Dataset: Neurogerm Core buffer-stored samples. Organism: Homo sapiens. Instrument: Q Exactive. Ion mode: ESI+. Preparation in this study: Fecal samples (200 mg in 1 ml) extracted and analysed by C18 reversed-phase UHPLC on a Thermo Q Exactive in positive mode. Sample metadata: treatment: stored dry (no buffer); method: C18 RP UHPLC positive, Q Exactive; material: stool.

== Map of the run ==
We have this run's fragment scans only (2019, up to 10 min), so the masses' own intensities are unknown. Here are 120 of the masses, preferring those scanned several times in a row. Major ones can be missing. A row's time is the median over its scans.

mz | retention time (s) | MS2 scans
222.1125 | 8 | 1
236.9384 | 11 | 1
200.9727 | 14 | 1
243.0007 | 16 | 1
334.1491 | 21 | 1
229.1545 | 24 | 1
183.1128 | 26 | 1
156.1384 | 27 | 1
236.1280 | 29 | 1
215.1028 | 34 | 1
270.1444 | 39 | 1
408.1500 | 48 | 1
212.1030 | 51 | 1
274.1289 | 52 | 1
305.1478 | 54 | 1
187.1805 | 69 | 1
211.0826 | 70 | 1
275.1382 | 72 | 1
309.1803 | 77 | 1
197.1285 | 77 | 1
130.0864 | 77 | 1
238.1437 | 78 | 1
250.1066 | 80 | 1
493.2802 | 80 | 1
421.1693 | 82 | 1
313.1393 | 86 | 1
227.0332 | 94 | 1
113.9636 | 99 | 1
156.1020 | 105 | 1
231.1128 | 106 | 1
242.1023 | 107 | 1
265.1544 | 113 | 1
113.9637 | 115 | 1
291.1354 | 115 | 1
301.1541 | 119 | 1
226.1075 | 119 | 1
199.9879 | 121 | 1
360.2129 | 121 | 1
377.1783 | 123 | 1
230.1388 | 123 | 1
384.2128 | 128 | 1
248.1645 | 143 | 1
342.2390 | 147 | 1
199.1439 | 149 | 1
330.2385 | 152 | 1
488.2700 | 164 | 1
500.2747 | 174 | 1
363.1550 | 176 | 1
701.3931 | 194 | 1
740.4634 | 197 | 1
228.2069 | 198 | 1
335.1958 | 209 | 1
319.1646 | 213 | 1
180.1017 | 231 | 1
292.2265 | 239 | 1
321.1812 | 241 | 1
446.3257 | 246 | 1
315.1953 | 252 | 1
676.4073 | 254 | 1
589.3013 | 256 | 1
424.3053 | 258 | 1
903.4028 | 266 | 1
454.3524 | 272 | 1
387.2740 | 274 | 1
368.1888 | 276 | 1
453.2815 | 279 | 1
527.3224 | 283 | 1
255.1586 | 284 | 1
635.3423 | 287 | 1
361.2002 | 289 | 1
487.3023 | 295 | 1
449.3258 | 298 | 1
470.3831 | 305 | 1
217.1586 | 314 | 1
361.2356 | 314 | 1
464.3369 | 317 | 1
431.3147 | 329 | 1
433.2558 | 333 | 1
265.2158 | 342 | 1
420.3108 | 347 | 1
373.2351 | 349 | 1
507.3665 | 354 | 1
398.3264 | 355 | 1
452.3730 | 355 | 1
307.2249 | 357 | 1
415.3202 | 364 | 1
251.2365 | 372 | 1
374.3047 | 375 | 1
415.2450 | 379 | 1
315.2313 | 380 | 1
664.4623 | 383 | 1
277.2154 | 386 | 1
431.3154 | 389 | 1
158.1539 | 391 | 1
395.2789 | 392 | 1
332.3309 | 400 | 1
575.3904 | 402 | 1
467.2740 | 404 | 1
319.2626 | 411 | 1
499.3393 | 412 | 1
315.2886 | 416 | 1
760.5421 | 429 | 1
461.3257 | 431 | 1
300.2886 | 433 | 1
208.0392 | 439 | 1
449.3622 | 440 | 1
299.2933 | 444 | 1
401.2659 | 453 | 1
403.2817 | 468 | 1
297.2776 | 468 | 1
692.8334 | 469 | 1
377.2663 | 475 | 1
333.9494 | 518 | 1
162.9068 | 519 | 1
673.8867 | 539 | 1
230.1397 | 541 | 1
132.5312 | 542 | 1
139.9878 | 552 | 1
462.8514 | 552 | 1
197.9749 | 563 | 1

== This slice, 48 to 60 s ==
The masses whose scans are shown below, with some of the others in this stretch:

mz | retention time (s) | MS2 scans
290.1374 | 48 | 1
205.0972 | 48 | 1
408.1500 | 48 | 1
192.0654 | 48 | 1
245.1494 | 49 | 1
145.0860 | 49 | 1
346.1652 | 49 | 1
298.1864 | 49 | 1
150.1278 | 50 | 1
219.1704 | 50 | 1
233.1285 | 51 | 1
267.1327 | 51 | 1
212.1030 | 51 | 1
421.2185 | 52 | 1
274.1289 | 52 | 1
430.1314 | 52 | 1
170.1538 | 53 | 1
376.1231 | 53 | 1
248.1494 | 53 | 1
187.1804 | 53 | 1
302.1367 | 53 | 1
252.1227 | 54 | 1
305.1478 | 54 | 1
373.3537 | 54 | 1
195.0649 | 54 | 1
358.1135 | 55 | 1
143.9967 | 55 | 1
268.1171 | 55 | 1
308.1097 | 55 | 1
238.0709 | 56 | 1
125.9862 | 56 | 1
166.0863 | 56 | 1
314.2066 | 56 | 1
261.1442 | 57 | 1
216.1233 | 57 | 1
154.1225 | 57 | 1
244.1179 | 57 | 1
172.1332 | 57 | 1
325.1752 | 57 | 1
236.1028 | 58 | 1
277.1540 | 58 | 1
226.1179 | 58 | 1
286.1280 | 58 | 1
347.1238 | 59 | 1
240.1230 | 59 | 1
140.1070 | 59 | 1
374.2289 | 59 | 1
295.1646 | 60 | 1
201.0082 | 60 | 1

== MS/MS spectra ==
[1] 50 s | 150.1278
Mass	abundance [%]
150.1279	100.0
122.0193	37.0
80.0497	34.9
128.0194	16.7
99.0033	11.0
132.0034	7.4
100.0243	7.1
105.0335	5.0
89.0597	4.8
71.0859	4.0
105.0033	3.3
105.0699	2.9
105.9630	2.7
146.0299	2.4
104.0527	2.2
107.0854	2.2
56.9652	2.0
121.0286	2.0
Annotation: Ion formula probably C10H16N+.

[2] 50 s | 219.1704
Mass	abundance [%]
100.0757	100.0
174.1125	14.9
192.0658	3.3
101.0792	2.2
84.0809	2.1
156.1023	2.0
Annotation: Composition C10H23N2O3+; not identified further.
Annotated peaks:
- 100.0757 = C5H10NO+
- 174.1125 = C8H16NO3+

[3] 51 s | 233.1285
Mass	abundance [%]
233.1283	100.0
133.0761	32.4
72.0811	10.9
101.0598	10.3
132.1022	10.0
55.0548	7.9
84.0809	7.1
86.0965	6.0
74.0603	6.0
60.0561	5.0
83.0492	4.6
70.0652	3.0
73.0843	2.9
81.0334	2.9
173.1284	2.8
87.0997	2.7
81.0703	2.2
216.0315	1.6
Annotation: Composition C13H17N2O2+; not identified further. May be an in-source fragment.
Annotated peaks:
- 55.0548 = C4H7+
- 70.0652 = C4H8N+
- 72.0811 = C4H10N+
- 74.0603 = C3H8NO+
- 81.0334 = C5H5O+
- 81.0703 = C6H9+
- 83.0492 = C5H7O+
- 84.0809 = C5H10N+
- 86.0965 = C5H12N+
- 101.0598 = C5H9O2+
- 133.0761 = C8H9N2+
- 233.1283 = C13H17N2O2+ precursor

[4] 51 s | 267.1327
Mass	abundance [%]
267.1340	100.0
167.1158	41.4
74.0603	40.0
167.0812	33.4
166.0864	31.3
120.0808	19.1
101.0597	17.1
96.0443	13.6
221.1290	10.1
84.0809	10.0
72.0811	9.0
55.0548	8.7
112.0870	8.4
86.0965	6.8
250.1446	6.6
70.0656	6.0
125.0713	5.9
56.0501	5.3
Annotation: Composition C13H19N2O4+; not identified further. Class: Carboxylic acids and derivatives.
Annotated peaks:
- 55.0548 = C4H7+
- 56.0501 = C3H6N+
- 70.0656 = C4H8N+
- 72.0811 = C4H10N+
- 74.0603 = C3H8NO+
- 84.0809 = C5H10N+
- 86.0965 = C5H12N+
- 96.0443 = C5H6NO+
- 101.0597 = C5H9O2+
- 120.0808 = C8H10N+
- 125.0713 = C6H9N2O+
- 166.0864 = C9H12NO2+
- 167.0812 = C8H11N2O2+
- 221.1290 = C12H17N2O2+
- 267.1340 = C13H19N2O4+ precursor

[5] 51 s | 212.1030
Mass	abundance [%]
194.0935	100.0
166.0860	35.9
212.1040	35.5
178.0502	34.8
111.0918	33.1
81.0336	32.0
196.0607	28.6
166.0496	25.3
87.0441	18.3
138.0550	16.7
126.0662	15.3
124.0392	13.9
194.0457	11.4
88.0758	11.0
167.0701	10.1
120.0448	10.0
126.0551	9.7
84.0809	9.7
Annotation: Ion formula probably C9H14N3O3+.
Annotated peaks:
- 81.0336 = C5H5O+
- 84.0809 = C5H10N+
- 87.0441 = C4H7O2+
- 88.0758 = C4H10NO+
- 111.0918 = C6H11N2+
- 120.0448 = C7H6NO+
- 124.0392 = C6H6NO2+
- 126.0551 = C6H8NO2+
- 126.0662 = C5H8N3O+
- 138.0550 = C7H8NO2+
- 166.0496 = C8H8NO3+
- 194.0935 = C9H12N3O2+
- 212.1040 = C9H14N3O3+ precursor

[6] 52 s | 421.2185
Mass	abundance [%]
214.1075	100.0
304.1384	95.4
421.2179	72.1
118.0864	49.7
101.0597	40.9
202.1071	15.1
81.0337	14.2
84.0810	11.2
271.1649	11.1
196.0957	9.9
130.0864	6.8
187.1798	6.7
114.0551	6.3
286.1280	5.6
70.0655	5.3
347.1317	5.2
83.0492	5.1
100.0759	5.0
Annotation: Low-mass fragments fit 130.0864 C6H12NO2+, 118.0864 C5H12NO2+, 114.0551 C5H8NO2+, 84.0810 C5H10N+, 83.0492 C5H7O+, 81.0337 C5H5O+, 70.0655 C4H8N+. Ranked ion formulas (unconfirmed): C18H33N2O9+ 0.18.

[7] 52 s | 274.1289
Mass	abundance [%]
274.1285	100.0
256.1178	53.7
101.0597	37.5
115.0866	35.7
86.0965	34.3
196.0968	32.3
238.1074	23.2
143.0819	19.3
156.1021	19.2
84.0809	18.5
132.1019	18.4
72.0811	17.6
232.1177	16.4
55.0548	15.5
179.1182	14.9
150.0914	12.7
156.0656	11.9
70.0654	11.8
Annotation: Ion formula probably C12H20NO6+.
Annotated peaks:
- 55.0548 = C4H7+
- 70.0654 = C4H8N+
- 72.0811 = C4H10N+
- 84.0809 = C5H10N+
- 86.0965 = C5H12N+
- 101.0597 = C5H9O2+
- 132.1019 = C6H14NO2+
- 150.0914 = C9H12NO+
- 156.0656 = C7H10NO3+
- 156.1021 = C8H14NO2+
- 196.0968 = C10H14NO3+
- 232.1177 = C10H18NO5+
- 238.1074 = C12H16NO4+
- 256.1178 = C12H18NO5+
- 274.1285 = C12H20NO6+ precursor

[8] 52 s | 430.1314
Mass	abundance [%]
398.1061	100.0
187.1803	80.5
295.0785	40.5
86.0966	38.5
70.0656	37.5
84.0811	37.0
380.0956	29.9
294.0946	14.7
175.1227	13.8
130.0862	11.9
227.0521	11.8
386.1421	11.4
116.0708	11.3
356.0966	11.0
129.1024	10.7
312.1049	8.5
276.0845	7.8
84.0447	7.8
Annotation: Ion C16H25NNaO11+, likely [M+Na]+ of C16H25NO11; structure open. Class: Organooxygen compounds. Another ion of the same compound would help confirm this.
Annotated peaks:
- 70.0656 = C4H8N+
- 84.0447 = C4H6NO+
- 84.0811 = C5H10N+
- 86.0966 = C5H12N+
- 116.0708 = C5H10NO2+
- 130.0862 = C6H12NO2+
- 227.0521 = C8H12NaO6+
- 276.0845 = C12H15NNaO5+
- 294.0946 = C12H17NNaO6+
- 295.0785 = C12H16NaO7+
- 312.1049 = C12H19NNaO7+
- 386.1421 = C15H25NNaO9+
- 398.1061 = C15H21NNaO10+

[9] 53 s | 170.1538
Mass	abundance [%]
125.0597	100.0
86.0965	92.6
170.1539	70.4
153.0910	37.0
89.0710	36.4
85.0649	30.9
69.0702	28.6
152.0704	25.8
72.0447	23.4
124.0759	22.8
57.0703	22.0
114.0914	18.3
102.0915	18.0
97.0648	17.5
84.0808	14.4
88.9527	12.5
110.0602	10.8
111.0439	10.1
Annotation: Composition C10H20NO+; not identified further.
Annotated peaks:
- 57.0703 = C4H9+
- 69.0702 = C5H9+
- 72.0447 = C3H6NO+
- 84.0808 = C5H10N+
- 85.0649 = C5H9O+
- 86.0965 = C5H12N+
- 97.0648 = C6H9O+
- 102.0915 = C5H12NO+
- 114.0914 = C6H12NO+
- 170.1539 = C10H20NO+ precursor

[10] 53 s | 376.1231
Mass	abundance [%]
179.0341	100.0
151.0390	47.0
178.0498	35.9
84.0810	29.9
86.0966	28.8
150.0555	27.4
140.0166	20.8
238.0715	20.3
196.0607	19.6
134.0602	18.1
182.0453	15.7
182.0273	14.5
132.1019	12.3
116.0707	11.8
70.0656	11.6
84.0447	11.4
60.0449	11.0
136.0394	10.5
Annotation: Ion C15H22NO10+, likely [M+H]+ of C15H21NO10; structure open.
Annotated peaks:
- 60.0449 = C2H6NO+
- 70.0656 = C4H8N+
- 84.0447 = C4H6NO+
- 84.0810 = C5H10N+
- 86.0966 = C5H12N+
- 116.0707 = C5H10NO2+
- 132.1019 = C6H14NO2+
- 134.0602 = C8H8NO+
- 136.0394 = C7H6NO2+
- 150.0555 = C8H8NO2+
- 151.0390 = C8H7O3+
- 178.0498 = C9H8NO3+
- 179.0341 = C9H7O4+
- 182.0453 = C8H8NO4+
- 196.0607 = C9H10NO4+
- 238.0715 = C11H12NO5+

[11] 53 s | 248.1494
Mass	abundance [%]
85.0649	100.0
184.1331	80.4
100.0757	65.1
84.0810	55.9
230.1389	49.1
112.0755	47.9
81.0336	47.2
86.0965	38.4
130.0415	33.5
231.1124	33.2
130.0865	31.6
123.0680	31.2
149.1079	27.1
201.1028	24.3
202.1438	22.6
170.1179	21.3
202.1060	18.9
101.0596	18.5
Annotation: Ion C11H22NO5+, likely [M+H]+ of C11H21NO5; structure open.
Annotated peaks:
- 81.0336 = C5H5O+
- 84.0810 = C5H10N+
- 85.0649 = C5H9O+
- 86.0965 = C5H12N+
- 100.0757 = C5H10NO+
- 101.0596 = C5H9O2+
- 112.0755 = C6H10NO+
- 123.0680 = C7H9NO+•
- 130.0415 = C9H6O+•
- 130.0865 = C6H12NO2+
- 170.1179 = C9H16NO2+
- 184.1331 = C10H18NO2+
- 202.1438 = C10H20NO3+
- 230.1389 = C11H20NO4+

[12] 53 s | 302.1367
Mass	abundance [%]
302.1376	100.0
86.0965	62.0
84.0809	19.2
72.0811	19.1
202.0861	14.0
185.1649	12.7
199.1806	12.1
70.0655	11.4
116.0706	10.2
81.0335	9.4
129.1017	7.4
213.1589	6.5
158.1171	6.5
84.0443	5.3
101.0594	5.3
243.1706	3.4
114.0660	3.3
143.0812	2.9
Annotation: Ion formula probably C17H20NO4+.
Annotated peaks:
- 70.0655 = C4H8N+
- 72.0811 = C4H10N+
- 81.0335 = C5H5O+
- 84.0443 = C4H6NO+
- 84.0809 = C5H10N+
- 86.0965 = C5H12N+
- 101.0594 = C5H9O2+
- 116.0706 = C5H10NO2+
- 202.0861 = C12H12NO2+
- 302.1376 = C17H20NO4+ precursor

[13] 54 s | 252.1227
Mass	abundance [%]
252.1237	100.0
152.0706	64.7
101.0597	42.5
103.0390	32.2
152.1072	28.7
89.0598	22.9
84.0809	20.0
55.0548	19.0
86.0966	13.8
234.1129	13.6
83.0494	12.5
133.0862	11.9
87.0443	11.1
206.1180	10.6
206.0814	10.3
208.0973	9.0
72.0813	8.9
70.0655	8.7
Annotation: Ion C13H18NO4+, likely [M+H]+ of C13H17NO4; structure open.
Annotated peaks:
- 55.0548 = C4H7+
- 70.0655 = C4H8N+
- 72.0813 = C4H10N+
- 83.0494 = C5H7O+
- 84.0809 = C5H10N+
- 86.0966 = C5H12N+
- 87.0443 = C4H7O2+
- 89.0598 = C4H9O2+
- 101.0597 = C5H9O2+
- 103.0390 = C4H7O3+
- 133.0862 = C6H13O3+
- 152.0706 = C8H10NO2+
- 152.1072 = C9H14NO+
- 206.0814 = C11H12NO3+
- 206.1180 = C12H16NO2+
- 208.0973 = C11H14NO3+
- 234.1129 = C13H16NO3+
- 252.1237 = C13H18NO4+ precursor

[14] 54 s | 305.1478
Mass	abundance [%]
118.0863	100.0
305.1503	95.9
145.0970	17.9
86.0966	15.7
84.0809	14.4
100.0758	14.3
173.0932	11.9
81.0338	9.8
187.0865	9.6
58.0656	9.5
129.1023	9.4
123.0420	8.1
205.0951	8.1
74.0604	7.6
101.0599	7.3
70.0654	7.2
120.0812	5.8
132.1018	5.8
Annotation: Ranked ion formulas (unconfirmed): C16H21N2O4+ 0.51. If right, neutral C16H20N2O4, [M+H]+. Assuming C16H21N2O4+: fragments: 187.0865 C11H11N2O+, 145.0970 C6H13N2O2+, 132.1018 C6H14NO2+, 129.1023 C6H13N2O+, 120.0812 C8H10N+, 118.0863 C5H12NO2+, 101.0599 C5H9O2+, 100.0758 C5H10NO+, 86.0966 C5H12N+, 84.0809 C5H10N+, 81.0338 C5H5O+, 74.0604 C3H8NO+, 70.0654 C4H8N+, 58.0656 C3H8N+.

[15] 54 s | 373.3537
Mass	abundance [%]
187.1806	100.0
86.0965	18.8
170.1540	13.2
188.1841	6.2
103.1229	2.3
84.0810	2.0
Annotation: Composition C20H45N4O2+; not identified further.
Annotated peaks:
- 86.0965 = C5H12N+
- 170.1540 = C10H20NO+
- 187.1806 = C10H23N2O+

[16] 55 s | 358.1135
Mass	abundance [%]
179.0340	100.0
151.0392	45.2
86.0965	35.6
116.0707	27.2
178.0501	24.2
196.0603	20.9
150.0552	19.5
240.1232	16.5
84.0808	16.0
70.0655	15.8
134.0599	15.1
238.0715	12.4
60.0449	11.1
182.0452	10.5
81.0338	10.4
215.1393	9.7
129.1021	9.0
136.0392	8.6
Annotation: Appears at about the same time as scan 10, and the two masses fit one molecule, C15H21NO10, as [M+H]+ there and [M+H-H2O]+ here. So this ion is probably C15H20NO9+.
Annotated peaks:
- 60.0449 = C2H6NO+
- 70.0655 = C4H8N+
- 81.0338 = C5H5O+
- 84.0808 = C5H10N+
- 86.0965 = C5H12N+
- 116.0707 = C5H10NO2+
- 134.0599 = C8H8NO+
- 136.0392 = C7H6NO2+
- 150.0552 = C8H8NO2+
- 151.0392 = C8H7O3+
- 178.0501 = C9H8NO3+
- 179.0340 = C9H7O4+
- 182.0452 = C8H8NO4+
- 196.0603 = C9H10NO4+
- 238.0715 = C11H12NO5+
- 240.1232 = C12H18NO4+

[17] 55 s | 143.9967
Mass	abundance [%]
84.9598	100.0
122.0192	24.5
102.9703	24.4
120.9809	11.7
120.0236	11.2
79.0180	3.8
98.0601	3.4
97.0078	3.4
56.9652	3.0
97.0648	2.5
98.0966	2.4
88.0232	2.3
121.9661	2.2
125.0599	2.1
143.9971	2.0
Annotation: Reads as inorganic or metal-containing ion.

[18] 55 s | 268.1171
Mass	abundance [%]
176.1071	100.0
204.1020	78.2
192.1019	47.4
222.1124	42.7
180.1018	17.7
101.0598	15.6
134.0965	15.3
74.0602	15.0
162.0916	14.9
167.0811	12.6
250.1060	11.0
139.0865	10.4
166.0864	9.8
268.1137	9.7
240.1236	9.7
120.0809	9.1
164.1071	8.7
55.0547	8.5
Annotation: Composition C13H18NO5+; not identified further.
Annotated peaks:
- 55.0547 = C4H7+
- 74.0602 = C3H8NO+
- 101.0598 = C5H9O2+
- 120.0809 = C8H10N+
- 134.0965 = C9H12N+
- 162.0916 = C10H12NO+
- 164.1071 = C10H14NO+
- 166.0864 = C9H12NO2+
- 176.1071 = C11H14NO+
- 180.1018 = C10H14NO2+
- 192.1019 = C11H14NO2+
- 204.1020 = C12H14NO2+
- 222.1124 = C12H16NO3+
- 240.1236 = C12H18NO4+
- 250.1060 = C13H16NO4+

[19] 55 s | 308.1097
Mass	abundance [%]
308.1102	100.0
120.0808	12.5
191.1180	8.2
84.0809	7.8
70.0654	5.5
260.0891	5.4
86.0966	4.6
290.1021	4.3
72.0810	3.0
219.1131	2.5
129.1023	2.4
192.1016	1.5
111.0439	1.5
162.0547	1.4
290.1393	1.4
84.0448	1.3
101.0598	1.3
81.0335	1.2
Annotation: Ion formula probably C13H19NNaO6+. Another ion of the same compound would help confirm this.
Annotated peaks:
- 70.0654 = C4H8N+
- 72.0810 = C4H10N+
- 81.0335 = C5H5O+
- 84.0448 = C4H6NO+
- 84.0809 = C5H10N+
- 86.0966 = C5H12N+
- 101.0598 = C5H9O2+
- 111.0439 = C6H7O2+
- 120.0808 = C8H10N+
- 162.0547 = C9H8NO2+
- 192.1016 = C11H14NO2+
- 260.0891 = C12H15NNaO4+
- 308.1102 = C13H19NNaO6+ precursor

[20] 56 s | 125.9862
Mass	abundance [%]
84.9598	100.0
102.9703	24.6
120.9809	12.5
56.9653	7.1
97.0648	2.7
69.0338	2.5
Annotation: Reads as calcium adduct ion (CaC3H4NO2+).

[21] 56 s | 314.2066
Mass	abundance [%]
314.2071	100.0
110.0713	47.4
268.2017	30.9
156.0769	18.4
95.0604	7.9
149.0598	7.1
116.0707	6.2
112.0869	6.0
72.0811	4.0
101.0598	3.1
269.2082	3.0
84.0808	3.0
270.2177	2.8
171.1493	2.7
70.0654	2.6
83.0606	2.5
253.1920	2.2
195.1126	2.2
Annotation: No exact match. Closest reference: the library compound, CCCCCCCCC(=O)NC(Cc1c[nH]cn1)C(=O)O ([M+H]+ 296.1969), shifted by +18.0106 (+H2O). Ion formula C15H28N3O4+. Likely change: water added: a hydrated form, or a less dehydrated ion of the same compound. Treat the relationship as a lead only.
Annotated peaks:
- 70.0654 = C4H8N+
- 72.0811 = C4H10N+
- 83.0606 = C4H7N2+
- 84.0808 = C5H10N+
- 95.0604 = C5H7N2+
- 110.0713 = C5H8N3+
- 112.0869 = C5H10N3+
- 116.0707 = C5H10NO2+
- 156.0769 = C6H10N3O2+
- 253.1920 = C14H25N2O2+
- 268.2017 = C14H26N3O2+
- 270.2177 = C14H28N3O2+
- 314.2071 = C15H28N3O4+ precursor

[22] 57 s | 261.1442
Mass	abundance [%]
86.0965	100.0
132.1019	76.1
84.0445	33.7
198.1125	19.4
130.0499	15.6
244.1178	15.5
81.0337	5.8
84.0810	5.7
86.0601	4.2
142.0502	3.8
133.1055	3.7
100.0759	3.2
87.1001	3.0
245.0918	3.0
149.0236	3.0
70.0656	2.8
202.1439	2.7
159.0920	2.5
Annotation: [M+H]+ of gamma-Glutamylleucine (C11H20N2O5); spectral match. CC(C)CC(NC(=O)CCC(N)C(=O)O)C(=O)O No standard was run, so an isomer is possible. Compound class: Carboxylic acids and derivatives.
Annotated peaks:
- 84.0445 = C4H6NO+
- 86.0601 = C4H8NO+
- 86.0965 = C5H12N+
- 130.0499 = C5H8NO3+
- 132.1019 = C6H14NO2+
- 142.0502 = C6H8NO3+
- 198.1125 = C10H16NO3+
- 244.1178 = C11H18NO5+

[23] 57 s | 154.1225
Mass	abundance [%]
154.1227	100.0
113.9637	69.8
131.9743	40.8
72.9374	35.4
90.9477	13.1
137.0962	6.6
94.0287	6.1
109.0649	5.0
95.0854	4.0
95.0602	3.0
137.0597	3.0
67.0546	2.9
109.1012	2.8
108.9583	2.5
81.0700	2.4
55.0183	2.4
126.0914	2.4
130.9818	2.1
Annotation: Composition C9H16NO+; not identified further. Much of the strong signal is not assigned to this ion.

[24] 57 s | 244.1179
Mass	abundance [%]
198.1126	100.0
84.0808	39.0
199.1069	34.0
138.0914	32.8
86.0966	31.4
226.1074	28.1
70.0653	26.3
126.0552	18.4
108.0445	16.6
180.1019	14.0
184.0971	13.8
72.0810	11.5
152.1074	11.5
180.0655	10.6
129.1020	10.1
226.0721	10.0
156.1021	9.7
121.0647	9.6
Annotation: Appears at about the same time as scan 22, and the two masses fit one molecule, C11H20N2O5, as [M+H]+ there and [M+H-NH3]+ here. So this ion is probably C11H18NO5+.
Annotated peaks:
- 70.0653 = C4H8N+
- 72.0810 = C4H10N+
- 84.0808 = C5H10N+
- 86.0966 = C5H12N+
- 108.0445 = C6H6NO+
- 121.0647 = C8H9O+
- 126.0552 = C6H8NO2+
- 138.0914 = C8H12NO+
- 152.1074 = C9H14NO+
- 156.1021 = C8H14NO2+
- 180.0655 = C9H10NO3+
- 180.1019 = C10H14NO2+
- 184.0971 = C9H14NO3+
- 198.1126 = C10H16NO3+
- 226.1074 = C11H16NO4+
Possible structures for C11H17NO5 [M+H]+ (probability):
- 0.11 CC(C)C(NC(=O)CC=CCC(=O)O)C(=O)O (in silico)
- 0.89 none of these

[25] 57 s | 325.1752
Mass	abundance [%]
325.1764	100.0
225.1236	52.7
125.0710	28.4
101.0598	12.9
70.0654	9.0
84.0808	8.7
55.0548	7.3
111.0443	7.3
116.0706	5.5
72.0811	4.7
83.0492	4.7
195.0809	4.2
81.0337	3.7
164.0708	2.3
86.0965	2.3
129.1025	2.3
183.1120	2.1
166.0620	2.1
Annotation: Ion formula probably C16H25N2O5+. The call may need more than this one scan.
Annotated peaks:
- 55.0548 = C4H7+
- 70.0654 = C4H8N+
- 72.0811 = C4H10N+
- 81.0337 = C5H5O+
- 83.0492 = C5H7O+
- 84.0808 = C5H10N+
- 86.0965 = C5H12N+
- 101.0598 = C5H9O2+
- 111.0443 = C6H7O2+
- 116.0706 = C5H10NO2+
- 125.0710 = C6H9N2O+
- 129.1025 = C6H13N2O+
- 164.0708 = C9H10NO2+
- 195.0809 = C14H11O+
- 225.1236 = C11H17N2O3+
- 325.1764 = C16H25N2O5+ precursor

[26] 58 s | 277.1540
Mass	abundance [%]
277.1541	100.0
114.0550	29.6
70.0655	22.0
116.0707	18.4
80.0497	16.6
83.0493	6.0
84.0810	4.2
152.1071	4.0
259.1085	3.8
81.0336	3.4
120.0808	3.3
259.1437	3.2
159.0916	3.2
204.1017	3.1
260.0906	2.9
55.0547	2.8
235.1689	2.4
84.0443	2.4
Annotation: [M]+ of C15H21N2O3; best candidate, uncertain: O=C(O)C1CCCN1C(=O)CCCC[n+]1ccccc1. Class: Carboxylic acids and derivatives.
Annotated peaks:
- 55.0547 = C4H7+
- 70.0655 = C4H8N+
- 80.0497 = C5H6N+
- 81.0336 = C5H5O+
- 83.0493 = C5H7O+
- 84.0443 = C4H6NO+
- 84.0810 = C5H10N+
- 114.0550 = C5H8NO2+
- 116.0707 = C5H10NO2+
- 120.0808 = C8H10N+
- 152.1071 = C9H14NO+
- 159.0916 = C10H11N2+
- 204.1017 = C12H14NO2+
- 259.1437 = C15H19N2O2+
- 277.1541 = C15H21N2O3+ precursor
Possible structures for C15H21N2O3 [M]+ (probability):
- 0.67 O=C(O)C1CCCN1C(=O)CCCC[n+]1ccccc1
- 0.33 none of these

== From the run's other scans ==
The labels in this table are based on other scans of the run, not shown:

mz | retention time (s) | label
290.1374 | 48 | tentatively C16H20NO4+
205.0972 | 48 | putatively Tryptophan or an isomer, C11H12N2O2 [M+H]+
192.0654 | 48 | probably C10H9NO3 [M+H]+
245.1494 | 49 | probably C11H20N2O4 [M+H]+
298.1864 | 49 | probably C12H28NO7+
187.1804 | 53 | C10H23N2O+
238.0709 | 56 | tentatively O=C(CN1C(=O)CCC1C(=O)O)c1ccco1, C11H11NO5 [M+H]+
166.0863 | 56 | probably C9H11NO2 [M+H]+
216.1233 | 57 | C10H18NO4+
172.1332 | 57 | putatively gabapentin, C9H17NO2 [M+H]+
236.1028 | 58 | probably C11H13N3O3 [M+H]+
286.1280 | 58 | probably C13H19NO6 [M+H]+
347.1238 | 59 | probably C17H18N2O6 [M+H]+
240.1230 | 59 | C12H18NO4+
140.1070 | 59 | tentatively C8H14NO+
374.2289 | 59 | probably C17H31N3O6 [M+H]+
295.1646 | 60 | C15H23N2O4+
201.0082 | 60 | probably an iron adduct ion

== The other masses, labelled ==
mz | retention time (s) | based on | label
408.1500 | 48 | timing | probably [M+H]+ of the molecule that gives 430.1314 (C16H25NO11)
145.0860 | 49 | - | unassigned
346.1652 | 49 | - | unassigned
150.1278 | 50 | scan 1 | tentatively C10H16N+
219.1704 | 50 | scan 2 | C10H23N2O3+
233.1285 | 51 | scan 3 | probably C13H17N2O2+
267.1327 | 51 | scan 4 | C13H19N2O4+
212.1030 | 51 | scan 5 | tentatively C9H14N3O3+
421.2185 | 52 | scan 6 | unassigned
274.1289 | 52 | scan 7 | tentatively C12H20NO6+
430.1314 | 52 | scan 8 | probably C16H25NO11 [M+Na]+
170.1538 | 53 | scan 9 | C10H20NO+
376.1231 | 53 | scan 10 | probably C15H21NO10 [M+H]+
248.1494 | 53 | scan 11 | probably C11H21NO5 [M+H]+
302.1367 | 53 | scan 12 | tentatively C17H20NO4+
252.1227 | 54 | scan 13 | probably C13H17NO4 [M+H]+
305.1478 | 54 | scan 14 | unassigned
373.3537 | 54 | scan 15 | C20H45N4O2+
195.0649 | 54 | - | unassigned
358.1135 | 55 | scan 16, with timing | probably [M+H-H2O]+ of the molecule that gives 376.1231 (C15H21NO10)
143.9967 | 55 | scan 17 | probably an inorganic or metal-containing ion
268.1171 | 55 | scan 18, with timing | probably [M+H-H2O]+ of the molecule that gives 286.1280 (C13H19NO6)
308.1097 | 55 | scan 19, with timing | probably [M+Na]+ of the molecule that gives 286.1280 (C13H19NO6)
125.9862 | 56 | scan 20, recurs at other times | probably a calcium adduct ion (perhaps background, or a peak's tail)
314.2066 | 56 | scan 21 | C15H28N3O4+
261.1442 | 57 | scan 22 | putatively gamma-Glutamylleucine or an isomer, C11H20N2O5 [M+H]+
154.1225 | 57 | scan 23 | probably C9H16NO+ (the spectrum may be mixed)
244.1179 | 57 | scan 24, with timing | probably [M+H-NH3]+ of the molecule that gives 261.1442 (putatively gamma-Glutamylleucine or an isomer)
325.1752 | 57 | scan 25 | tentatively C16H25N2O5+
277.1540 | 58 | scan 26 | tentatively O=C(O)C1CCCN1C(=O)CCCC[n+]1ccccc1, C15H21N2O3 [M]+
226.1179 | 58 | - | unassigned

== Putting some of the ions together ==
- At 52 s, 2 masses probably come from one molecule, C16H25NO11: 430.1314 [M+Na]+ and 408.1500 [M+H]+.
- At 53 s, 2 masses probably come from one molecule, C15H21NO10: 376.1231 [M+H]+ and 358.1135 [M+H-H2O]+.
- At 57 s, 2 masses probably come from one molecule, putatively gamma-Glutamylleucine or an isomer (C11H20N2O5): 261.1442 [M+H]+ and 244.1179 [M+H-NH3]+.
- At 58 s, 3 masses probably come from one molecule, C13H19NO6: 286.1280 [M+H]+, 308.1097 [M+Na]+ and 268.1171 [M+H-H2O]+.